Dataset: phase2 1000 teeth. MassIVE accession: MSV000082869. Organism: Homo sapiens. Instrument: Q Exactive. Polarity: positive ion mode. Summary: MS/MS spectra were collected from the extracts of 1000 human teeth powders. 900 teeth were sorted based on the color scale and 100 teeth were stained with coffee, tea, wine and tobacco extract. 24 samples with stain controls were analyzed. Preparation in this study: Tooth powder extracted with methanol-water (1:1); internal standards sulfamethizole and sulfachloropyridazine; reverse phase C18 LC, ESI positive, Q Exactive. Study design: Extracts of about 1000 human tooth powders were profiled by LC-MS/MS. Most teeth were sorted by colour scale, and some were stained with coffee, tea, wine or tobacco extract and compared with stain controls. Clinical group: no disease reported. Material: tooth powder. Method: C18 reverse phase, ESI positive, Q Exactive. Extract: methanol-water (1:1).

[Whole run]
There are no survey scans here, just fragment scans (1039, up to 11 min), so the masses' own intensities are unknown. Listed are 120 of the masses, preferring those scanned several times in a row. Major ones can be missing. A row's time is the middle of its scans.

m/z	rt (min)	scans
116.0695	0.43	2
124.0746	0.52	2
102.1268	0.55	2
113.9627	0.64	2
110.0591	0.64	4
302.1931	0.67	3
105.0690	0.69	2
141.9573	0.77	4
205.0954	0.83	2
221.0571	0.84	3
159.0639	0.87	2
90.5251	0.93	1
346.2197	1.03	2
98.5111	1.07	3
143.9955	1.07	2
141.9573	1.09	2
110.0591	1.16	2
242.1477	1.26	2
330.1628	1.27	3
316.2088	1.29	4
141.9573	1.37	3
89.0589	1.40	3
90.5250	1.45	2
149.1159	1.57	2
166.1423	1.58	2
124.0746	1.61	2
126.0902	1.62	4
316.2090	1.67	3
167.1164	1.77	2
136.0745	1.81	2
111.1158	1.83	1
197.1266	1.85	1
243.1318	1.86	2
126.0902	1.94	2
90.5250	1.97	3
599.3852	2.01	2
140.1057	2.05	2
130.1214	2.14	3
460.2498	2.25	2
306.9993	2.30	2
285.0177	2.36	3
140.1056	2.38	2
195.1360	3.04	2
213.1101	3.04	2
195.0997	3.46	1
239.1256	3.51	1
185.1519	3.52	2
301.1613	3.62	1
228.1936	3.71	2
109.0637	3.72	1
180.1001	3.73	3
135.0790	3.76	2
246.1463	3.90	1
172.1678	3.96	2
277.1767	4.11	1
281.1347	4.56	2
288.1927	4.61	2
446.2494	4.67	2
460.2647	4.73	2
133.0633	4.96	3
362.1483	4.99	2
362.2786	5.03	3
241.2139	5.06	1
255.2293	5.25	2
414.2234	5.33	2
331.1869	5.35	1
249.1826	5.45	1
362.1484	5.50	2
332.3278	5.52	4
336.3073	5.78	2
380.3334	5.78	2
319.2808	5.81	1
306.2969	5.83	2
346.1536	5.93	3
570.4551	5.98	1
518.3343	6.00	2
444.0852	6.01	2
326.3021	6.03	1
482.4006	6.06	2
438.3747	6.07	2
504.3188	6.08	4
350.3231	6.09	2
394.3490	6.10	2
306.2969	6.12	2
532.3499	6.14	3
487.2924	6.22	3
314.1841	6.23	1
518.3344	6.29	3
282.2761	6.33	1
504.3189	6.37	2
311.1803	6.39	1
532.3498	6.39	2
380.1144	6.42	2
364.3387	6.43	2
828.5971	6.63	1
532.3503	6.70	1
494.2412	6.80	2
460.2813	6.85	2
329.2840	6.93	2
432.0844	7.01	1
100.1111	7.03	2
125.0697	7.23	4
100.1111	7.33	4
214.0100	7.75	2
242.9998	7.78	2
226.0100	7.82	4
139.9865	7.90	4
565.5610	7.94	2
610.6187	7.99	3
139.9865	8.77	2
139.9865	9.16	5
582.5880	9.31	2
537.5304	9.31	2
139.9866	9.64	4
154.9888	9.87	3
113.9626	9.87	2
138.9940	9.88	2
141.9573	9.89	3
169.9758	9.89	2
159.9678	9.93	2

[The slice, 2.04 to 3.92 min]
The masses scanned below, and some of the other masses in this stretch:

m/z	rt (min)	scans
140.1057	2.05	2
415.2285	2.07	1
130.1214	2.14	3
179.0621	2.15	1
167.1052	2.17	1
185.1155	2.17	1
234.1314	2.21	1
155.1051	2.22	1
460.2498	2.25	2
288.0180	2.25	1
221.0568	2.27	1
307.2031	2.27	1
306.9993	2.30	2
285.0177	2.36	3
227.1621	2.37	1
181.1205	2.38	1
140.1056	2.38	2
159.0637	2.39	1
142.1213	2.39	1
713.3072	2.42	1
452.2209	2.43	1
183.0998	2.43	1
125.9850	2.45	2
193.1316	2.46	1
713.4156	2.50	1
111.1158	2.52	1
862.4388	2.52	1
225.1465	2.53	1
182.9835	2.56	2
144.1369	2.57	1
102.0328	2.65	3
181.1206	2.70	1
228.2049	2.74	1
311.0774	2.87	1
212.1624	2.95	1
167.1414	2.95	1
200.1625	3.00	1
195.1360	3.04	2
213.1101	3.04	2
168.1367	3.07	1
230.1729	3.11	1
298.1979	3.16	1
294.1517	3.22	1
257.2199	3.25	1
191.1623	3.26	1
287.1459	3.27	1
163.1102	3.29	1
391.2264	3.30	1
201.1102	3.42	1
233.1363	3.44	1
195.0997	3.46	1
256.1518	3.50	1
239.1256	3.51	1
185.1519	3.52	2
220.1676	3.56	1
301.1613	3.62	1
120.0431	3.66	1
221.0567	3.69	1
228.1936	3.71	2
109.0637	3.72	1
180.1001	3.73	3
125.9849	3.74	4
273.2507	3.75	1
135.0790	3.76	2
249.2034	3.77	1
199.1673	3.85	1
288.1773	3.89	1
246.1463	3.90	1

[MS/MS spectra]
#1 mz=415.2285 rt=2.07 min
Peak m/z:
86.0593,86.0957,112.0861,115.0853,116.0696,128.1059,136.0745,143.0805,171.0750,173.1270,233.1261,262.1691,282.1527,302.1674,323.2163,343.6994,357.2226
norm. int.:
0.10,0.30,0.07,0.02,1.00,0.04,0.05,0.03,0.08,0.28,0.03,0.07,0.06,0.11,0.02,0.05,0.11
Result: By mass alone: 173.1270 C8H17N2O2+, 171.0750 C7H11N2O3+, 116.0696 C5H10NO2+, 112.0861 C5H10N3+, 86.0957 C5H12N+, 86.0593 C4H8NO+. Possible markers: 86.0957 (leucine or isoleucine immonium).

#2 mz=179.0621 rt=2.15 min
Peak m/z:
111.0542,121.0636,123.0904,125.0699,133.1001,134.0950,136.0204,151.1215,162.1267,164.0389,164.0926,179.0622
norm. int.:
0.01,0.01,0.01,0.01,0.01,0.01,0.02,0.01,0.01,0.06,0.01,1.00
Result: Tentatively N,N-dimethyl-1,3-benzothiazol-2-amine, CN(C)c1nc2ccccc2s1 (C9H10N2S, [M+H]+). Confidence 0.53.
Possible structures for C9H10N2S [M+H]+ (probability): N,N-dimethyl-1,3-benzothiazol-2-amine, CN(C)c1nc2ccccc2s1: 53%; something else: 47%
Peaks: 136.0204 C7H6NS+ (loss of C2H5N); 164.0389 C8H8N2S+•; 179.0622 C9H11N2S+ (precursor)

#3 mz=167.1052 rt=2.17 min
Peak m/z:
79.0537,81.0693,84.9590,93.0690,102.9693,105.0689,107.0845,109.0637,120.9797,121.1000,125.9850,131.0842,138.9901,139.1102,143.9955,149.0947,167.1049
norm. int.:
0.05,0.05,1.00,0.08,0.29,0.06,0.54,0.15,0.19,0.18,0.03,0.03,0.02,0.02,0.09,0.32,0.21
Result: Ion formula C10H15O2+; adduct and structure open. May be an in-source fragment. Much of the strong signal is not assigned to this ion.

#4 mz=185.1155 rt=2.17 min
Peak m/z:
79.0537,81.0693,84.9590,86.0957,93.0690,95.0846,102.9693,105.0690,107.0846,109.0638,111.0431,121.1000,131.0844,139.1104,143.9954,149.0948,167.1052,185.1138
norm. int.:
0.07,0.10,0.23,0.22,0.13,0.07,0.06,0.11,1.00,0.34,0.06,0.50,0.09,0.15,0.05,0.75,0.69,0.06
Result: Mass differences fit H2O to 167.1052, 2 H2O to 149.0948, CH2O2 to 139.1104, CH2O2 + H2O to 121.1000. By mass alone: 167.1052 C10H15O2+, 139.1104 C9H15O+, 121.1000 C9H13+, 111.0431 C6H7O2+, 109.0638 C7H9O+, 107.0846 C8H11+, 95.0846 C7H11+, 93.0690 C7H9+, 81.0693 C6H9+, 79.0537 C6H7+.

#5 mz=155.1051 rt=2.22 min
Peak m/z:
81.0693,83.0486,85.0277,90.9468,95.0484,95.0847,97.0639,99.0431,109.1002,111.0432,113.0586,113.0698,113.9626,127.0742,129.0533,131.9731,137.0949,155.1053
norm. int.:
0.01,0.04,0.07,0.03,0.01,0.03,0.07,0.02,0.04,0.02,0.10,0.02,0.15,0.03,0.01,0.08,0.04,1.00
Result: Likely formula C9H14O2 ([M+H]+, ion C9H15O2+). Confidence 0.98.
Possible structures for C9H14O2 [M+H]+ (probability): 6-methyl-2-propyl-2,3-dihydropyran-4-one, CCCC1CC(=O)C=C(C)O1: 6%; 6-methyl-2-propan-2-yl-2,3-dihydropyran-4-one, CC1=CC(=O)CC(C(C)C)O1: 5%; CCCC1(C)OC(C)=CC1=O (in silico): 4%; 3-hydroxy-5-propan-2-ylcyclohex-2-en-1-one, CC(C)C1CC(=O)C=C(O)C1: 4%; something else: 81%
Peaks: 81.0693 C6H9+ (loss of C3H6O2); 83.0486 C5H7O+ (loss of C4H8O); 85.0277 C4H5O2+ (loss of C5H10); 95.0484 C6H7O+ (loss of C3H8O); 95.0847 C7H11+ (loss of C2H4O2); 97.0639 C6H9O+ (loss of C3H6O); 99.0431 C5H7O2+ (loss of C4H8); 109.1002 C8H13+ (loss of CH2O2); 111.0432 C6H7O2+ (loss of C3H8); 113.0586 C6H9O2+ (loss of C3H6); 127.0742 C7H11O2+ (loss of C2H4); 137.0949 C9H13O+ (loss of H2O); 155.1053 C9H15O2+ (precursor)

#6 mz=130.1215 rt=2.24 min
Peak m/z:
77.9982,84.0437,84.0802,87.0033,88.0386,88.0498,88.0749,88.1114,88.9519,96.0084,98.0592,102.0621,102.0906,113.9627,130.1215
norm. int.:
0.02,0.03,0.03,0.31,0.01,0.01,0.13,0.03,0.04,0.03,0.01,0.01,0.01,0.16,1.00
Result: Likely formula C7H15NO ([M+H]+, ion C7H16NO+).

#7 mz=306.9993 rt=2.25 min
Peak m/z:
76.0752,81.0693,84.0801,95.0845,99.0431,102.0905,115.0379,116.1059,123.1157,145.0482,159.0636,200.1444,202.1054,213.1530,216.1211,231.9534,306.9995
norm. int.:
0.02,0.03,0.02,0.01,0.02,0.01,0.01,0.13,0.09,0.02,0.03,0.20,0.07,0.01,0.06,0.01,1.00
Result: Ion formula C10H9ClN4NaO2S+; adduct and structure open. This ion alone may not settle the call.

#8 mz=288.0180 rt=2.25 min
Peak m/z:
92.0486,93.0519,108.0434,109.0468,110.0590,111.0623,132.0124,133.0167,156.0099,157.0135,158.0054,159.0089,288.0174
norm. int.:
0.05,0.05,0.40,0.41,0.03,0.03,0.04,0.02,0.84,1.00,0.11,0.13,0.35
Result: Likely Cc1onc(NS(=O)(=O)c2ccc(N)cc2)c1Cl (C10H10ClN3O3S, [M+H]+). Confidence 0.73.
Possible structures for C10H10ClN3O3S [M+H]+ (probability): Cc1onc(NS(=O)(=O)c2ccc(N)cc2)c1Cl: 73%; something else: 27%
Peaks: 92.0486 C6H6N+; 108.0434 C6H6NO+; 156.0099 C6H6NO2S+; 159.0089 C6H7O3S+; 288.0174 C10H11ClN3O3S+ (precursor)

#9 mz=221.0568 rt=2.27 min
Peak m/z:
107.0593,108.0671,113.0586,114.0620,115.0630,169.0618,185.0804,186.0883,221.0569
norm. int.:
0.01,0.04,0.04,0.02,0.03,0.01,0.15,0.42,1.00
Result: Ion formula probably C10H10ClN4+. Confidence 0.64.
Possible structures for C10H9ClN4 [M+H]+ (probability): 4-N-(6-chloropyridazin-3-yl)benzene-1,4-diamine, Nc1ccc(Nc2ccc(Cl)nn2)cc1: 12%; Nc1ccc(Nc2nccc(Cl)n2)cc1 (in silico): 3%; something else: 85%
Peaks: 108.0671 C6H8N2+•; 185.0804 C10H9N4+ (loss of HCl); 186.0883 C10H10N4+•; 221.0569 C10H10ClN4+ (precursor)

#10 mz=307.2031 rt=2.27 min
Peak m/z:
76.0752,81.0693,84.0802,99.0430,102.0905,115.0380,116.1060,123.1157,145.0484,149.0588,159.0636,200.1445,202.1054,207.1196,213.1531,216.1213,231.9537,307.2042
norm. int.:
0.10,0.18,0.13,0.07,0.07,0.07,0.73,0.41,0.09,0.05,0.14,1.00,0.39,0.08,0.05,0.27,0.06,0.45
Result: By mass alone: 123.1157 C9H15+, 116.1060 C6H14NO+, 102.0905 C5H12NO+, 99.0430 C5H7O2+, 84.0802 C5H10N+, 81.0693 C6H9+, 76.0752 C3H10NO+.

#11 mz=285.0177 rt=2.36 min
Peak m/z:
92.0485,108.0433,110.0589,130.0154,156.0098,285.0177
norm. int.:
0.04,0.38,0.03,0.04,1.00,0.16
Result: Best structure, with high confidence: Sulfachloropyridazine, Nc1ccc(S(=O)(=O)Nc2ccc(Cl)nn2)cc1 (C10H9ClN4O2S, [M+H]+). Confidence 0.91. Likely class: Benzene and substituted derivatives.
Possible structures for C10H9ClN4O2S [M+H]+ (probability): Sulfachloropyridazine, Nc1ccc(S(=O)(=O)Nc2ccc(Cl)nn2)cc1: 91%; Sulfaclozine, Nc1ccc(S(=O)(=O)Nc2cncc(Cl)n2)cc1: 4%; something else: 5%
Peaks: 92.0485 C6H6N+; 108.0433 C6H6NO+; 156.0098 C6H6NO2S+; 285.0177 C10H10ClN4O2S+ (precursor)

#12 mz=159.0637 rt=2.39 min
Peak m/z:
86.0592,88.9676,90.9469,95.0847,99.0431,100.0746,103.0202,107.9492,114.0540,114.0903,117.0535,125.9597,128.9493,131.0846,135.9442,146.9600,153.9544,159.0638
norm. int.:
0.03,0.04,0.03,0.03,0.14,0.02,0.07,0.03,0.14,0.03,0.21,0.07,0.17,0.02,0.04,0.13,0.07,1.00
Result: Ion formula probably C7H11O4+. This scan alone may not settle the call.

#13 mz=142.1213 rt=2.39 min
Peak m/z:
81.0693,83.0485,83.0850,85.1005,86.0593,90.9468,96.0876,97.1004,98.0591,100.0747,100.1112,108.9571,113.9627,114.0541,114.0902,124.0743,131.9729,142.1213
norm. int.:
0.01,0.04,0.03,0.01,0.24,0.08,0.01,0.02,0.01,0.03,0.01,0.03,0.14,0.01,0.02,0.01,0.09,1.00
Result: Ion formula probably C8H16NO+. Confidence 0.82.
Peaks: 83.0485 C5H7O+ (loss of C3H9N); 83.0850 C6H11+ (loss of C2H5NO); 86.0593 C4H8NO+ (loss of C4H8); 97.1004 C7H13+ (loss of CH3NO); 100.0747 C5H10NO+ (loss of C3H6); 100.1112 C6H14N+ (loss of C2H2O); 114.0902 C6H12NO+ (loss of C2H4); 142.1213 C8H16NO+ (precursor)

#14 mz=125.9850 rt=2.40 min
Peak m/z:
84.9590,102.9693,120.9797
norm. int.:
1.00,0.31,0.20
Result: Reads as calcium adduct ion (CaC3H4NO2+). Confidence 0.65.

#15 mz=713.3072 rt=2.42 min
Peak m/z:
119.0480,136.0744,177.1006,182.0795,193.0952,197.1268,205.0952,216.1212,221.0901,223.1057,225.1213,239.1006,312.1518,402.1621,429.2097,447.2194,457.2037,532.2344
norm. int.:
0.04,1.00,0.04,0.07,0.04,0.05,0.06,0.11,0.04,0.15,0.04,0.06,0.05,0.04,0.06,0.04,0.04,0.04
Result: Likely formula C34H44N6O11 ([M+H]+, ion C34H45N6O11+). Confidence 0.88.
Possible structures for C34H44N6O11 [M+H]+ (probability): CC(C)CC(NC(=O)C1CCC(=O)N1)C(=O)NC(CO)C(=O)NC(Cc1ccc(O)cc1)C(=O)NCC(=O)NC(Cc1ccc(O)cc1)C(=O)O (in silico): 14%; CCC(C)C(NC(=O)C1CCC(=O)N1)C(=O)NC(CO)C(=O)NC(Cc1ccc(O)cc1)C(=O)NCC(=O)NC(Cc1ccc(O)cc1)C(=O)O (in silico): 4%; something else: 82%
Peaks: 136.0744 C8H10NO+; 177.1006 C10H13N2O+; 182.0795 C9H12NO3+; 193.0952 C10H13N2O2+; 197.1268 C10H17N2O2+; 205.0952 C11H13N2O2+; 216.1212 C10H18NO4+; 221.0901 C11H13N2O3+; 223.1057 C11H15N2O3+; 225.1213 C11H17N2O3+; 239.1006 C11H15N2O4+; 429.2097 C22H29N4O5+

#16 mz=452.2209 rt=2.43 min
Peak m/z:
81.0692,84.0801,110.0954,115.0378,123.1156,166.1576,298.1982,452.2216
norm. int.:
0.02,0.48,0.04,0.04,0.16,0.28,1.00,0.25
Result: Tentatively COC(=O)CCC(=O)OCCN1C(C)(C)CC(OC(=O)CCC(=O)OC)CC1(C)C (C21H35NO8, [M+Na]+). Confidence 0.52.
Possible structures for C21H35NO8 [M+Na]+ (probability): COC(=O)CCC(=O)OCCN1C(C)(C)CC(OC(=O)CCC(=O)OC)CC1(C)C: 52%; something else: 48%
Peaks: 84.0801 C5H10N+; 123.1156 C9H15+; 166.1576 C11H20N+; 298.1982 C16H28NO4+; 452.2216 C21H35NNaO8+ (precursor)

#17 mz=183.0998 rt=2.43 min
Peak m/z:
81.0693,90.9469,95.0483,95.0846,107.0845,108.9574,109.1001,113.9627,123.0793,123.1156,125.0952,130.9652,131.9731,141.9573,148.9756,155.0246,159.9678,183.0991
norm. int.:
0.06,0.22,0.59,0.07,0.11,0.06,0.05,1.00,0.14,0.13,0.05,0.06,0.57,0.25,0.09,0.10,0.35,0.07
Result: Ion formula probably C10H15O3+. May be an in-source fragment. Much of the strong signal is not assigned to this ion.

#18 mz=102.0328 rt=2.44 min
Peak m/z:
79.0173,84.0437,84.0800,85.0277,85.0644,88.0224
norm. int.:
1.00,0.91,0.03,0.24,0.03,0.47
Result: No annotation.

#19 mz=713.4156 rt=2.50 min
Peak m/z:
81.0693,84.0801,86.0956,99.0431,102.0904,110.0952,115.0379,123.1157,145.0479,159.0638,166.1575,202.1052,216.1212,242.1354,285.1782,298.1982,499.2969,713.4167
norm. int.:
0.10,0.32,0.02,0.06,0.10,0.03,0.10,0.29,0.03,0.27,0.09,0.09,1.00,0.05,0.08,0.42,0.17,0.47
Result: Ion formula probably C36H61N2O12+. Confidence 0.67.
Peaks: 81.0693 C6H9+; 84.0801 C5H10N+; 99.0431 C5H7O2+; 102.0904 C5H12NO+; 115.0379 C5H7O3+; 123.1157 C9H15+; 159.0638 C7H11O4+; 166.1575 C11H20N+; 202.1052 C9H16NO4+; 216.1212 C10H18NO4+; 285.1782 C14H25N2O4+; 298.1982 C16H28NO4+; 499.2969 C25H43N2O8+; 713.4167 C36H61N2O12+ (precursor)

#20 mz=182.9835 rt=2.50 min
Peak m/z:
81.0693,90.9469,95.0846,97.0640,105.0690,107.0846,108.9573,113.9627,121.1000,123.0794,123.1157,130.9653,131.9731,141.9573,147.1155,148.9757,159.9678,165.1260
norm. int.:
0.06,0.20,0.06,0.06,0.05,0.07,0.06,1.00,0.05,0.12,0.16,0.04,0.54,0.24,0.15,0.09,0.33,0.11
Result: Likely inorganic or metal-containing ion. This scan alone may not settle the call. Confidence 0.78.

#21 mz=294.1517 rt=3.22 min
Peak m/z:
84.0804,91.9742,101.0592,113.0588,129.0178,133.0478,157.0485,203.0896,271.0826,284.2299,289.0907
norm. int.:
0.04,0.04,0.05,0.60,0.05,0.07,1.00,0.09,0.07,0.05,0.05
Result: Likely Triethyl citrate, CCOC(=O)CC(O)(CC(=O)OCC)C(=O)OCC (C12H20O7, [M+NH4]+). Confidence 0.81. Likely class: Carboxylic acids and derivatives.
Possible structures for C12H20O7 [M+NH4]+ (probability): Triethyl citrate, CCOC(=O)CC(O)(CC(=O)OCC)C(=O)OCC: 81%; something else: 19%
Peaks: 101.0592 C5H9O2+; 113.0588 C6H9O2+; 129.0178 C5H5O4+; 133.0478 C5H9O4+; 157.0485 C7H9O4+; 203.0896 C9H15O5+ (loss of C3H9NO2)

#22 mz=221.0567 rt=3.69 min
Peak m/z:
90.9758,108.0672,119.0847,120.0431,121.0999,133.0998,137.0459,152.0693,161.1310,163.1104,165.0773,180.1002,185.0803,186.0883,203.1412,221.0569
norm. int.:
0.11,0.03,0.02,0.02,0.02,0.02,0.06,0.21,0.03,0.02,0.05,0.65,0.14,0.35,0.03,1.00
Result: Ion formula probably C10H10ClN4+. This spectrum alone may not be enough to confirm it.

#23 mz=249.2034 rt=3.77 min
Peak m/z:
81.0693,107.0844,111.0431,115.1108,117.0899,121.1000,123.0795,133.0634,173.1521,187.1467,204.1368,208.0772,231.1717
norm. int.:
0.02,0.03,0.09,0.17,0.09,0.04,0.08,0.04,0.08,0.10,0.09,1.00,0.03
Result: Ion formula probably C13H29O4+. This scan alone may not settle the call. Much of the strong signal is not assigned to this ion.

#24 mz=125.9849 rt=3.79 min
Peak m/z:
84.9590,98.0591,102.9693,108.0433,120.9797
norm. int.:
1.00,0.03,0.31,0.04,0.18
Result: Reads as calcium adduct ion (CaC3H4NO2+). Confidence 0.65.

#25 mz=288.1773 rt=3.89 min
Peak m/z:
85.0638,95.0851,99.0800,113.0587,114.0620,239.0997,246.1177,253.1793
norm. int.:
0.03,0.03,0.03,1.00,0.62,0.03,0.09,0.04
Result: Ion formula probably C14H26NO5+. Confidence 0.74.
Peaks: 113.0587 C6H9O2+

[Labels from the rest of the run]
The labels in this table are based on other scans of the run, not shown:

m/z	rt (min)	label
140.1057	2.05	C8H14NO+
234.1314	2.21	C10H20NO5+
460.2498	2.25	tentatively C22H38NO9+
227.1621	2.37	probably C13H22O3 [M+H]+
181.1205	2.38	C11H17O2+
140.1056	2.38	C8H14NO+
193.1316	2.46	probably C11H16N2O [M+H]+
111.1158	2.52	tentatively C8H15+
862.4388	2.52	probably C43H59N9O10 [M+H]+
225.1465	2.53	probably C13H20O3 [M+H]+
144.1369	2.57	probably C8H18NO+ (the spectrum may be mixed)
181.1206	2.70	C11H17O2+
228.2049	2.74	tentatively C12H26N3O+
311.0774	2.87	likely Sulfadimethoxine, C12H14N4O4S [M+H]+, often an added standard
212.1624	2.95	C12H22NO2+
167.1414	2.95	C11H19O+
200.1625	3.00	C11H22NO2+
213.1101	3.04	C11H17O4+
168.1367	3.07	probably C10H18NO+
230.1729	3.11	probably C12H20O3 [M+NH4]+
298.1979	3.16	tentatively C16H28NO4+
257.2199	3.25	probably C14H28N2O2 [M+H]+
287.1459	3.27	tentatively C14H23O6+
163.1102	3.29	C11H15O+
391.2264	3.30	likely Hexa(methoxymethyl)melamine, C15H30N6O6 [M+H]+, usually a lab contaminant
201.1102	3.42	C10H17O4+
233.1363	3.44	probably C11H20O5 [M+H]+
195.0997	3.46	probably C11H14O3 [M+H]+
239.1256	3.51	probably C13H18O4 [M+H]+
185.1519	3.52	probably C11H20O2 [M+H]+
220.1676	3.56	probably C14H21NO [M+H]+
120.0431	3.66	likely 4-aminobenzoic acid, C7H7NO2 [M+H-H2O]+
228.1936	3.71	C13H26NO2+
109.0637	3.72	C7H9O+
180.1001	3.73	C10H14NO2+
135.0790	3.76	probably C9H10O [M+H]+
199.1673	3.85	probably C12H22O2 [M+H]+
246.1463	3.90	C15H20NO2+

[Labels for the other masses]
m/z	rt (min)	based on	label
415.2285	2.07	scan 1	no label
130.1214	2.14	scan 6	probably C7H15NO [M+H]+
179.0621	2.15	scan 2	tentatively N,N-dimethyl-1,3-benzothiazol-2-amine, C9H10N2S [M+H]+, usually a lab contaminant
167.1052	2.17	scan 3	probably C10H15O2+ (the spectrum may be mixed)
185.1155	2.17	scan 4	no label
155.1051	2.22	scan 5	probably C9H14O2 [M+H]+
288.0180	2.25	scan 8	likely Cc1onc(NS(=O)(=O)c2ccc(N)cc2)c1Cl, C10H10ClN3O3S [M+H]+, often an added standard
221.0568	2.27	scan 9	tentatively C10H10ClN4+
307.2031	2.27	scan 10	no label
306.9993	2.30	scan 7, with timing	probably [M+Na]+ of the molecule that gives 285.0177 (Sulfachloropyridazine), often an added standard
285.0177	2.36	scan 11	Sulfachloropyridazine, C10H9ClN4O2S [M+H]+, often an added standard
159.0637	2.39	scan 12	tentatively C7H11O4+
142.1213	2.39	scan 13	tentatively C8H16NO+
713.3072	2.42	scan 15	probably C34H44N6O11 [M+H]+
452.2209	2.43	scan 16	tentatively COC(=O)CCC(=O)OCCN1C(C)(C)CC(OC(=O)CCC(=O)OC)CC1(C)C, C21H35NO8 [M+Na]+, usually a lab contaminant
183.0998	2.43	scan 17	tentatively C10H15O3+ (the spectrum may be mixed)
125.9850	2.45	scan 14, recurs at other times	probably a calcium adduct ion (perhaps background, or a peak's tail)
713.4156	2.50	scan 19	tentatively C36H61N2O12+
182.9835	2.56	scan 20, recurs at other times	probably an inorganic or metal-containing ion (perhaps background, or a peak's tail)
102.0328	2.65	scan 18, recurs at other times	no label (perhaps background, or a peak's tail)
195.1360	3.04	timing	probably [M+H-H2O]+ of the molecule that gives 230.1729 (C12H20O3)
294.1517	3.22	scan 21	likely Triethyl citrate, C12H20O7 [M+NH4]+, usually a lab contaminant
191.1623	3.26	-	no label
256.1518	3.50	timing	probably [M+NH4]+ of the molecule that gives 239.1256 (C13H18O4)
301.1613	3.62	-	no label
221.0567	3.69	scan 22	tentatively C10H10ClN4+
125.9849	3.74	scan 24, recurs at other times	probably a calcium adduct ion (perhaps background, or a peak's tail)
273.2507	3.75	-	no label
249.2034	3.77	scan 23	tentatively C13H29O4+ (the spectrum may be mixed)
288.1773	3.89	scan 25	tentatively C14H26NO5+

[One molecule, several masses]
- At 2.36 min, 2 masses probably come from one molecule, Sulfachloropyridazine (C10H9ClN4O2S), often an added standard: 285.0177 [M+H]+ and 306.9993 [M+Na]+.
- At 3.11 min, 2 masses probably come from one molecule, C12H20O3: 230.1729 [M+NH4]+ and 195.1360 [M+H-H2O]+.
- At 3.51 min, 2 masses probably come from one molecule, C13H18O4: 239.1256 [M+H]+ and 256.1518 [M+NH4]+.